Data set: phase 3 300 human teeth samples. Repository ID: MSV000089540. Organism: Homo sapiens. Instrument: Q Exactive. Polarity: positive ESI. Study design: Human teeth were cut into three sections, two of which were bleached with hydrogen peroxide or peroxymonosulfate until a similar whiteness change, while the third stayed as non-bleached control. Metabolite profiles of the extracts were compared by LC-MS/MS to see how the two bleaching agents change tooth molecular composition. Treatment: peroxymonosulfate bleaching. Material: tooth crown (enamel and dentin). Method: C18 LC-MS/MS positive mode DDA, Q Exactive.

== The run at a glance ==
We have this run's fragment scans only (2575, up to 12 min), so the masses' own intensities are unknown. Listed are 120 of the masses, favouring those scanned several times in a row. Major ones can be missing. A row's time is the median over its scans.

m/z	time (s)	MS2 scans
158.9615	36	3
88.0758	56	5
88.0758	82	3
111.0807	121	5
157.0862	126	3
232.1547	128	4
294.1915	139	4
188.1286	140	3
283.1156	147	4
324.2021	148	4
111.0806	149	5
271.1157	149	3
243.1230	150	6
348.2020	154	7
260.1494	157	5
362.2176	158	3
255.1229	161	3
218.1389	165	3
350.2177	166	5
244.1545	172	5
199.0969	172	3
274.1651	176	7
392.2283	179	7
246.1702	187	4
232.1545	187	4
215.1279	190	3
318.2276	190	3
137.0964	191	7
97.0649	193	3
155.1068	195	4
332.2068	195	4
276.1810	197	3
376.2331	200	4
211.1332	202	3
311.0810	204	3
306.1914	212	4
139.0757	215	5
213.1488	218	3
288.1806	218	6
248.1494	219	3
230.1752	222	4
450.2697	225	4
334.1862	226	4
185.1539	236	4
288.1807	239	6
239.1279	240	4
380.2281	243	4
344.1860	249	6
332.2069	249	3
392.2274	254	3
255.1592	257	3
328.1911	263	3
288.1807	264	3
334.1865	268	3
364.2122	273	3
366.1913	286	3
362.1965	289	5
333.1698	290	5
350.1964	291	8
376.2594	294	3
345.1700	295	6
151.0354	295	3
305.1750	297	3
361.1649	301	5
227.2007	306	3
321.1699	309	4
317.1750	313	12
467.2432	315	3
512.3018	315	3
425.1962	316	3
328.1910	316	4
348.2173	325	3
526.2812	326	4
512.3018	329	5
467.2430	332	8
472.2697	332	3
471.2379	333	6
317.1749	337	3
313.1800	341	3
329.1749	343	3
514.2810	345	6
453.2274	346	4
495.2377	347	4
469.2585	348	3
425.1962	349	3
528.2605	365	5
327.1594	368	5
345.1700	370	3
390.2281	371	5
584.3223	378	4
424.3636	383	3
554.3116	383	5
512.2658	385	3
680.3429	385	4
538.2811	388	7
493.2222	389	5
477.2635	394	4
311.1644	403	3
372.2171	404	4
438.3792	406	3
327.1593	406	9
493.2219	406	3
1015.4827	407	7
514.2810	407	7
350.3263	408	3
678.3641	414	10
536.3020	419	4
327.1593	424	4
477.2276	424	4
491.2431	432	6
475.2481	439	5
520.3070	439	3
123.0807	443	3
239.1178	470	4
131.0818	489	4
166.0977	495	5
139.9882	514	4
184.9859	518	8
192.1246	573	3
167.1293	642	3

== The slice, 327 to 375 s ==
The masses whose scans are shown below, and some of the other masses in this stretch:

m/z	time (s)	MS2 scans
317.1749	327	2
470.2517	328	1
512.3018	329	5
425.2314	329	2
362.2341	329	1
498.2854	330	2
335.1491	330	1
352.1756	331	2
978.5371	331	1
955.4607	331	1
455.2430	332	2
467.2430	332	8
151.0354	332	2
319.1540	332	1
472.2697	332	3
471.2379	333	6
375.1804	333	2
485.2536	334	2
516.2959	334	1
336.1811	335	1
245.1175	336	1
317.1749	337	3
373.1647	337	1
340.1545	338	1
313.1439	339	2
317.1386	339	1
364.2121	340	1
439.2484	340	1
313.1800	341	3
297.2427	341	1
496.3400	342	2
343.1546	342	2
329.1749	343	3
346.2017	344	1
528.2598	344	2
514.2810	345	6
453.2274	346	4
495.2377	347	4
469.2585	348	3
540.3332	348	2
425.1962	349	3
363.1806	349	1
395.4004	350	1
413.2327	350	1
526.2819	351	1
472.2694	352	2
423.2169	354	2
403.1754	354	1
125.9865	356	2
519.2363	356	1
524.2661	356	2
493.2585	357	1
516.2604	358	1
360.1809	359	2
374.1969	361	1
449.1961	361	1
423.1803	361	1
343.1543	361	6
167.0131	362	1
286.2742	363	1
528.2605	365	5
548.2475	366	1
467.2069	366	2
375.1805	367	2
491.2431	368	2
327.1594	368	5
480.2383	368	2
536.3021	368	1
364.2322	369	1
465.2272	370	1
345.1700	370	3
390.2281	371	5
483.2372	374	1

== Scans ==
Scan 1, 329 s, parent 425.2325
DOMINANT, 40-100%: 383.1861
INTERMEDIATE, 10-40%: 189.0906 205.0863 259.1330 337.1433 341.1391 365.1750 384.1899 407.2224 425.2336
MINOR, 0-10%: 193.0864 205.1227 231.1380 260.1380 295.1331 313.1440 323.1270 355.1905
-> Best ion formula, uncertain: C26H33O5+.

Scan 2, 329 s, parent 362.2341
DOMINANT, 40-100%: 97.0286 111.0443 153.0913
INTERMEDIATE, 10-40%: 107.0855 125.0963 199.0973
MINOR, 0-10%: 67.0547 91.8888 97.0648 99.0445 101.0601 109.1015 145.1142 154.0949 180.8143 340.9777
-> Tentative formulas, best first: C21H32NO4+ 0.55. Assuming C21H32NO4+: peaks explained: 199.0973 C10H15O4+, 153.0913 C9H13O2+, 111.0443 C6H7O2+, 97.0286 C5H5O2+. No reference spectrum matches.

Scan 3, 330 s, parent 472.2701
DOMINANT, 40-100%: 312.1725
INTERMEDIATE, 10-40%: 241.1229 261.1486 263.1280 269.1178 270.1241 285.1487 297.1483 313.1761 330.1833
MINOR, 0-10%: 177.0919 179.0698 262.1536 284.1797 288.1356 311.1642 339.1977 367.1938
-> Ion C27H38NO6+, likely [M+NH4]+ of C27H34O6; structure open.

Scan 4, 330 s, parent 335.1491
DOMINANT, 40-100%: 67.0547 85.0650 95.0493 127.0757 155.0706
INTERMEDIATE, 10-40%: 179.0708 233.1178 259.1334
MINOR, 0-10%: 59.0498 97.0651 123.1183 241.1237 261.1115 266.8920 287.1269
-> Assigned ions: 155.0706 C8H11O3+, 127.0757 C7H11O2+, 95.0493 C6H7O+. Best ion formula, uncertain: C18H23O6+.

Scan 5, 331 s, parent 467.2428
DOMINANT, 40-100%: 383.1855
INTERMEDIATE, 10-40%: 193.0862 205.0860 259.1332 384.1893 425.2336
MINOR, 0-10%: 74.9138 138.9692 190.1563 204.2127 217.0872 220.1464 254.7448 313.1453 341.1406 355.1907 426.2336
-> Neutral losses: C2H2O to 425.2336. Best ion formula, uncertain: C28H35O6+.

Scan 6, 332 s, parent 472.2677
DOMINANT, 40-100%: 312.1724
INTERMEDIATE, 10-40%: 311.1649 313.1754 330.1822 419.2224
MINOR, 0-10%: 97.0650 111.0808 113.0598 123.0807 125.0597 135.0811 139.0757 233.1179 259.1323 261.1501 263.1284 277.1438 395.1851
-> Ion C27H38NO6+, likely [M+NH4]+ of C27H34O6; structure open. This scan alone may not settle the call.

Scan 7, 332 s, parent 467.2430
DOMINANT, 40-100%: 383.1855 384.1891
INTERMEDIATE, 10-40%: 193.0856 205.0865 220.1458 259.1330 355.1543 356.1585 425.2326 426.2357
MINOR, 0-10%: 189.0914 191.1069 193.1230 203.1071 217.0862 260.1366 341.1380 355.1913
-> Neutral losses: C2H2O to 425.2326. Fragments: 425.2326 C26H33O5+, 383.1855 C23H27O5+, 355.1543 C21H23O5+. Best ion formula, uncertain: C28H35O6+.

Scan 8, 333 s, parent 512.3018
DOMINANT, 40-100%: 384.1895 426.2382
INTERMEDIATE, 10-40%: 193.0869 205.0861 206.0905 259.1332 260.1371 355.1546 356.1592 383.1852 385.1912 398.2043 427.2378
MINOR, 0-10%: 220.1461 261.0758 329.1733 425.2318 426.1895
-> Best ion formula, uncertain: C30H42NO6+. This scan alone may not settle the call.

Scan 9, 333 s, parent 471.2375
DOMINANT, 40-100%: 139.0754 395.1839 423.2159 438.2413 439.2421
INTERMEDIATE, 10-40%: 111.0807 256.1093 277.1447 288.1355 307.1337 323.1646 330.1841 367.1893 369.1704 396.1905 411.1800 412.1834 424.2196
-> Low-mass fragments fit 111.0807 C7H11O+. Formula: undetermined. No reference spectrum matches.

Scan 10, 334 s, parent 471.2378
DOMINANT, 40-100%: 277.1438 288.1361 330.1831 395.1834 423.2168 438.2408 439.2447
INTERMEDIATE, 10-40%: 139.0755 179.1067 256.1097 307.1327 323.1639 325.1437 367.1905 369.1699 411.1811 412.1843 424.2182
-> Formula: undetermined. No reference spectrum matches.

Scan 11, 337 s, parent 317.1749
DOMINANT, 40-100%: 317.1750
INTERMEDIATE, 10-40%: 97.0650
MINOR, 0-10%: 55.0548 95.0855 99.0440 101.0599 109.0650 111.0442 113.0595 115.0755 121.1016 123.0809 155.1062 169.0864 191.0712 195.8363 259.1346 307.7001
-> Best ion formula, uncertain: C19H25O4+.
Candidates for C19H24O4 [M+H]+, with the chance of each: CC12CCC(=O)C=C1CCC1C2CCC2(C)C(=O)C(=O)CC12O 0.09; CC12CCC3C(CC(=O)C4=CC(=O)CCC43C)C1CC(O)C2=O 0.06; CC12CC(=O)C3C(CCC4=CC(=O)CCC43C)C1CC(O)C2=O 0.05; CC12CCC(=O)C=C1CCC1C2C(=O)CC2(C)C(O)C(=O)CC12 0.04; other 0.76

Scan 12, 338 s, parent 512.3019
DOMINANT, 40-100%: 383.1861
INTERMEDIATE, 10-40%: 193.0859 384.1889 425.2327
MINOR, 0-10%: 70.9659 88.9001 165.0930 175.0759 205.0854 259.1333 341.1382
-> Best ion formula, uncertain: C30H42NO6+. This scan alone may not settle the call.

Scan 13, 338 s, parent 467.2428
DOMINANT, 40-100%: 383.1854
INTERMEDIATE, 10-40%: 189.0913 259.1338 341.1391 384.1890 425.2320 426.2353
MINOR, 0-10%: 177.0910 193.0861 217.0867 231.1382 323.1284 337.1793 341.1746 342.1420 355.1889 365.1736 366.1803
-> Neutral losses: C2H2O to 425.2320. Best ion formula, uncertain: C28H35O6+. This scan alone may not settle the call.

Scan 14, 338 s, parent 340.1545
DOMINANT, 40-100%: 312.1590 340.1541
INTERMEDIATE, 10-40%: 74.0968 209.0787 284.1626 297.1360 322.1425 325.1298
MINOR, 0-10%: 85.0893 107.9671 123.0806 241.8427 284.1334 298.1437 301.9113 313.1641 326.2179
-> Neutral losses: CO to 312.1590. Low-mass fragments fit 74.0968 C4H12N+. Formula: undetermined. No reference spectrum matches.

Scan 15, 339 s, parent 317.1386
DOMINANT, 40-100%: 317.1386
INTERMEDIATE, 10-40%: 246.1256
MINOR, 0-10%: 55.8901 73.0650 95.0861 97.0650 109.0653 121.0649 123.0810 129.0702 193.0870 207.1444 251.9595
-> Best ion formula, uncertain: C18H21O5+.

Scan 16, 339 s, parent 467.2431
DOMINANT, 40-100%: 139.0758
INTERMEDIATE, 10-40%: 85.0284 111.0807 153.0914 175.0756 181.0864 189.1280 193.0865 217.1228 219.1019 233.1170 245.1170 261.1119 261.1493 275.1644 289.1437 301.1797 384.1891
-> Best ion formula, uncertain: C28H35O6+.

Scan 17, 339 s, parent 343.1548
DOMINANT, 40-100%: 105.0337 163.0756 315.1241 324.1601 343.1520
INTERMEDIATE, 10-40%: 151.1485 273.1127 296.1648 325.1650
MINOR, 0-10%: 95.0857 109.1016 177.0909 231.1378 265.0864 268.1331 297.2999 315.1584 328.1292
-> Neutral losses: C2H4 to 315.1241. Low-mass fragments fit 109.1016 C8H13+, 95.0857 C7H11+. Formula: undetermined. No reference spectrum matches.

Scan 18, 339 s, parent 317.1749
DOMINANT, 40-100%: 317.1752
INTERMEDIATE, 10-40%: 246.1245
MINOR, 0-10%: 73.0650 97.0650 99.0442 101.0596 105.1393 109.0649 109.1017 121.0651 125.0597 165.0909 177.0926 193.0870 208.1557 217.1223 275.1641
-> Neutral losses: C2H2O to 275.1641. Assigned ions: 121.0651 C8H9O+, 109.0649 C7H9O+, 97.0650 C6H9O+. Ion C19H25O4+, likely [M+H]+ of C19H24O4; structure open.

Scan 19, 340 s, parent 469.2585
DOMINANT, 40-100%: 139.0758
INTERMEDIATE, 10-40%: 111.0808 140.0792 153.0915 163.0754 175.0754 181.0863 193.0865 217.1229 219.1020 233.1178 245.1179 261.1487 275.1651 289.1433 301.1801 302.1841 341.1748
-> Ion C28H37O6+, likely [M+H]+ of C28H36O6; structure open. This scan alone may not settle the call.

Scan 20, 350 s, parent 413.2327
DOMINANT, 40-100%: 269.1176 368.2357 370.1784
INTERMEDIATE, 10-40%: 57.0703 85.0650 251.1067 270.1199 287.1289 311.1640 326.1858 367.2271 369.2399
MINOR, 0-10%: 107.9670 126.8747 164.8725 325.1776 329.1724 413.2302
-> Assigned product ions: 311.1640 C20H23O3+, 269.1176 C17H17O3+, 85.0650 C5H9O+. Composition C25H33O5+; not identified further.

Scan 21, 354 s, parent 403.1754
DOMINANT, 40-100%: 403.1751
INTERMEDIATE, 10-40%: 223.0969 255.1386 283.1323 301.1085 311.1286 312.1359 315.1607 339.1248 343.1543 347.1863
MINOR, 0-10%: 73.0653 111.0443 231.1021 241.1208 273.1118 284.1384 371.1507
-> Neutral losses: CH4O to 371.1507, C2H4O2 to 343.1543. Ion C22H27O7+, likely [M+H]+ of C22H26O7; structure open.

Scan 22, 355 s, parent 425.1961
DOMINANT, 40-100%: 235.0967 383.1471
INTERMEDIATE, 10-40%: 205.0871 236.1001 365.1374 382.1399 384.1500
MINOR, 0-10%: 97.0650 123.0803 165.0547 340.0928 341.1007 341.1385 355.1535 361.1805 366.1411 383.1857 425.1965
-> Best ion formula, uncertain: C25H29O6+. Another ion of the same compound would help confirm this.

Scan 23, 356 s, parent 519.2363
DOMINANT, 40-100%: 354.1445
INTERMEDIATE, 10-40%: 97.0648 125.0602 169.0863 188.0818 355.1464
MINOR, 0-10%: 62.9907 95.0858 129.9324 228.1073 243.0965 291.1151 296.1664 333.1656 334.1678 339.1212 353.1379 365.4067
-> Low-mass fragments fit 125.0602 C7H9O2+, 97.0648 C6H9O+, 95.0858 C7H11+. Formula: undetermined. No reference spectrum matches.

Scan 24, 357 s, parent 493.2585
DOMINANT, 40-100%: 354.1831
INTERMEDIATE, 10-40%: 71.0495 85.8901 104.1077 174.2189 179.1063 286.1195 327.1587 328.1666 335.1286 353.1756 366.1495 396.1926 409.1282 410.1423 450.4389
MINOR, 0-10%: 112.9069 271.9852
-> Low-mass fragments fit 104.1077 C5H14NO+, 71.0495 C4H7O+. Formula: undetermined. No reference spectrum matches.

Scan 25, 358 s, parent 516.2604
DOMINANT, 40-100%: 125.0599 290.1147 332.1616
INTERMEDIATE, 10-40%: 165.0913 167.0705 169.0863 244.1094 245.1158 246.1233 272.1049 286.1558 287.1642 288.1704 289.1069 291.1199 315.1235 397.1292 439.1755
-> Low-mass fragments fit 125.0599 C7H9O2+. Formula: undetermined. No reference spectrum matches.

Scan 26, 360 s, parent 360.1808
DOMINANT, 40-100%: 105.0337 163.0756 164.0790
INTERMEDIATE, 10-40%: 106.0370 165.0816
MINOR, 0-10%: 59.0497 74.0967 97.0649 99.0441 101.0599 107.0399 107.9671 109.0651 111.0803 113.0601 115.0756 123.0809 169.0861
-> Likely Di(propylene glycol) dibenzoate, CC(COCC(C)OC(=O)c1ccccc1)OC(=O)c1ccccc1 or a close isomer (C20H22O5, [M+NH4]+). Likely class: Benzene and substituted derivatives.
Candidates for C20H22O5 [M+NH4]+, with the chance of each: Di(propylene glycol) dibenzoate, CC(COCC(C)OC(=O)c1ccccc1)OC(=O)c1ccccc1 0.30; 2-(2-benzoyloxypropoxy)propyl benzoate, CC(COC(=O)c1ccccc1)OCC(C)OC(=O)c1ccccc1 0.14; 2-(1-benzoyloxypropan-2-yloxy)propyl benzoate, CC(COC(=O)c1ccccc1)OC(C)COC(=O)c1ccccc1 0.05; 3-(3-benzoyloxypropoxy)propyl benzoate, O=C(OCCCOCCCOC(=O)c1ccccc1)c1ccccc1 0.04; other 0.47

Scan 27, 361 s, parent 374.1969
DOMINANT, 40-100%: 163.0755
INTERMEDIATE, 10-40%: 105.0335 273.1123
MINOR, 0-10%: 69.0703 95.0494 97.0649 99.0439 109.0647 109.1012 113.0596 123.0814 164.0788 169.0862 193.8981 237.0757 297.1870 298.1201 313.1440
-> Composition C21H28NO5+; not identified further.

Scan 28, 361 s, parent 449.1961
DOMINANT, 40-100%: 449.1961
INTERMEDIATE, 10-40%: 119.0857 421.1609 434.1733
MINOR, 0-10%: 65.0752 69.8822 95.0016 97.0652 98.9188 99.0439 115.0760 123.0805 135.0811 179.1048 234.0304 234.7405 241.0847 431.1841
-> Best ion formula, uncertain: C27H29O6+. Another ion of the same compound would help confirm this.

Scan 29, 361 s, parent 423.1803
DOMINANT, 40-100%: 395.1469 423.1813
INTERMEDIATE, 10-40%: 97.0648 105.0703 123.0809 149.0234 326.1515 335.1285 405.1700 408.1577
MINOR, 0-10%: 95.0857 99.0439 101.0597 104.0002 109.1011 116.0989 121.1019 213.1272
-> Neutral losses: H2O to 405.1700. Best ion formula, uncertain: C25H27O6+. This scan alone may not settle the call.

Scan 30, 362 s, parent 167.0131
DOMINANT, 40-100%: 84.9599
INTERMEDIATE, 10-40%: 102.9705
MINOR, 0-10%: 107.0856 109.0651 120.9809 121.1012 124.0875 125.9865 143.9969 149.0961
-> Reads as inorganic or metal-containing ion.

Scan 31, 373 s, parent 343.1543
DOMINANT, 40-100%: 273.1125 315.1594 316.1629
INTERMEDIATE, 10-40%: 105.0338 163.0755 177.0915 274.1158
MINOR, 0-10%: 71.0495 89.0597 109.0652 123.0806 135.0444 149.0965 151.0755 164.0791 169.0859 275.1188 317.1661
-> Neutral losses: CO to 315.1594. Fragment formulas: 315.1594 C19H23O4+, 273.1125 C16H17O4+, 177.0915 C11H13O2+. Likely Di(propylene glycol) dibenzoate, CC(COCC(C)OC(=O)c1ccccc1)OC(=O)c1ccccc1 or a close isomer (C20H22O5, [M+H]+).
Candidates for C20H22O5 [M+H]+, with the chance of each: Di(propylene glycol) dibenzoate, CC(COCC(C)OC(=O)c1ccccc1)OC(=O)c1ccccc1 0.26; 2-(2-benzoyloxypropoxy)propyl benzoate, CC(COC(=O)c1ccccc1)OCC(C)OC(=O)c1ccccc1 0.13; 3-(3-benzoyloxypropoxy)propyl benzoate, O=C(OCCCOCCCOC(=O)c1ccccc1)c1ccccc1 0.06; other 0.55

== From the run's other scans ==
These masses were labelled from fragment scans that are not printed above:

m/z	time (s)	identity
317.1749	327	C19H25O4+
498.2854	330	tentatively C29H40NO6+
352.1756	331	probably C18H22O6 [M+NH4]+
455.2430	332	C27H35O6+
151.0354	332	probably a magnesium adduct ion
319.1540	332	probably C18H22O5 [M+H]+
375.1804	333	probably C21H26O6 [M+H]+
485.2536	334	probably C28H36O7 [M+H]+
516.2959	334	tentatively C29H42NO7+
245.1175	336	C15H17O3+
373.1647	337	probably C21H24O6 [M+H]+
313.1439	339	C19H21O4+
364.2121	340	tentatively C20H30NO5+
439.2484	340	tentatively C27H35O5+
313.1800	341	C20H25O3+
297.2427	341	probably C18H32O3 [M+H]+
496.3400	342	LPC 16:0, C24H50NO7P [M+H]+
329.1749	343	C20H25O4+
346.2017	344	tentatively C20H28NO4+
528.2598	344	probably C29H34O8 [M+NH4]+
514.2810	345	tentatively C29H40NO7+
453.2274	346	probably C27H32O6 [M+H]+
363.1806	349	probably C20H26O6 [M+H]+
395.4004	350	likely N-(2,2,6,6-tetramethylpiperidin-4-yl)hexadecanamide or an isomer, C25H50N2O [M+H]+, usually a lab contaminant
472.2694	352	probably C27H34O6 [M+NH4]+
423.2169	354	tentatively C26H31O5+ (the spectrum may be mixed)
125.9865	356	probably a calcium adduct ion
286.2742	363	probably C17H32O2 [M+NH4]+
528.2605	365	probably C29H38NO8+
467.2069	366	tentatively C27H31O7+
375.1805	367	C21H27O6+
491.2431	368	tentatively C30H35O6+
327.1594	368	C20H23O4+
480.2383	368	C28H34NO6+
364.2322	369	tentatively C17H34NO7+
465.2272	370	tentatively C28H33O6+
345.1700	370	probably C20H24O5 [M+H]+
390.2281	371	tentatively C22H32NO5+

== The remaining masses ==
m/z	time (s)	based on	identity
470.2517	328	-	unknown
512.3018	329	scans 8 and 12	tentatively C30H42NO6+
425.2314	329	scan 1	tentatively C26H33O5+
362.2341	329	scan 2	unknown
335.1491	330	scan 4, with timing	probably [M+H]+ of the molecule that gives 352.1756 (C18H22O6)
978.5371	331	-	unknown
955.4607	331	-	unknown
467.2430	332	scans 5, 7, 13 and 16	tentatively C28H35O6+
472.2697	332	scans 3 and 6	probably C27H34O6 [M+NH4]+
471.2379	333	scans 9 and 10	unknown
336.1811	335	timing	probably [M+NH4]+ of the molecule that gives 319.1540 (C18H22O5)
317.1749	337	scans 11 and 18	probably C19H24O4 [M+H]+
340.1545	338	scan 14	unknown
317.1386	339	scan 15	tentatively C18H21O5+
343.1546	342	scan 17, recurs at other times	unknown (perhaps background, or a peak's tail)
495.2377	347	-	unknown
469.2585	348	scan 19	probably C28H36O6 [M+H]+
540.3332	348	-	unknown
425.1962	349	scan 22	tentatively C25H29O6+
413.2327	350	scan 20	C25H33O5+
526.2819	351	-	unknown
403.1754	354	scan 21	probably C22H26O7 [M+H]+
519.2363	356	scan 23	unknown
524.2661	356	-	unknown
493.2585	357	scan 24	unknown
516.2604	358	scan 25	unknown
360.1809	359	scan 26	likely Di(propylene glycol) dibenzoate or an isomer, C20H22O5 [M+NH4]+, usually a lab contaminant
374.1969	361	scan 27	C21H28NO5+
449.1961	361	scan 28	tentatively C27H29O6+
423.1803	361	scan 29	tentatively C25H27O6+
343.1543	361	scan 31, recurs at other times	likely Di(propylene glycol) dibenzoate or an isomer, C20H22O5 [M+H]+, usually a lab contaminant (perhaps background, or a peak's tail)
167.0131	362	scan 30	probably an inorganic or metal-containing ion
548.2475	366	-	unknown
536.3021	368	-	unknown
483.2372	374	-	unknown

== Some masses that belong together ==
- At 331 s, 2 masses probably come from one molecule, C18H22O6: 352.1756 [M+NH4]+ and 335.1491 [M+H]+.
- At 332 s, 2 masses probably come from one molecule, C18H22O5: 319.1540 [M+H]+ and 336.1811 [M+NH4]+.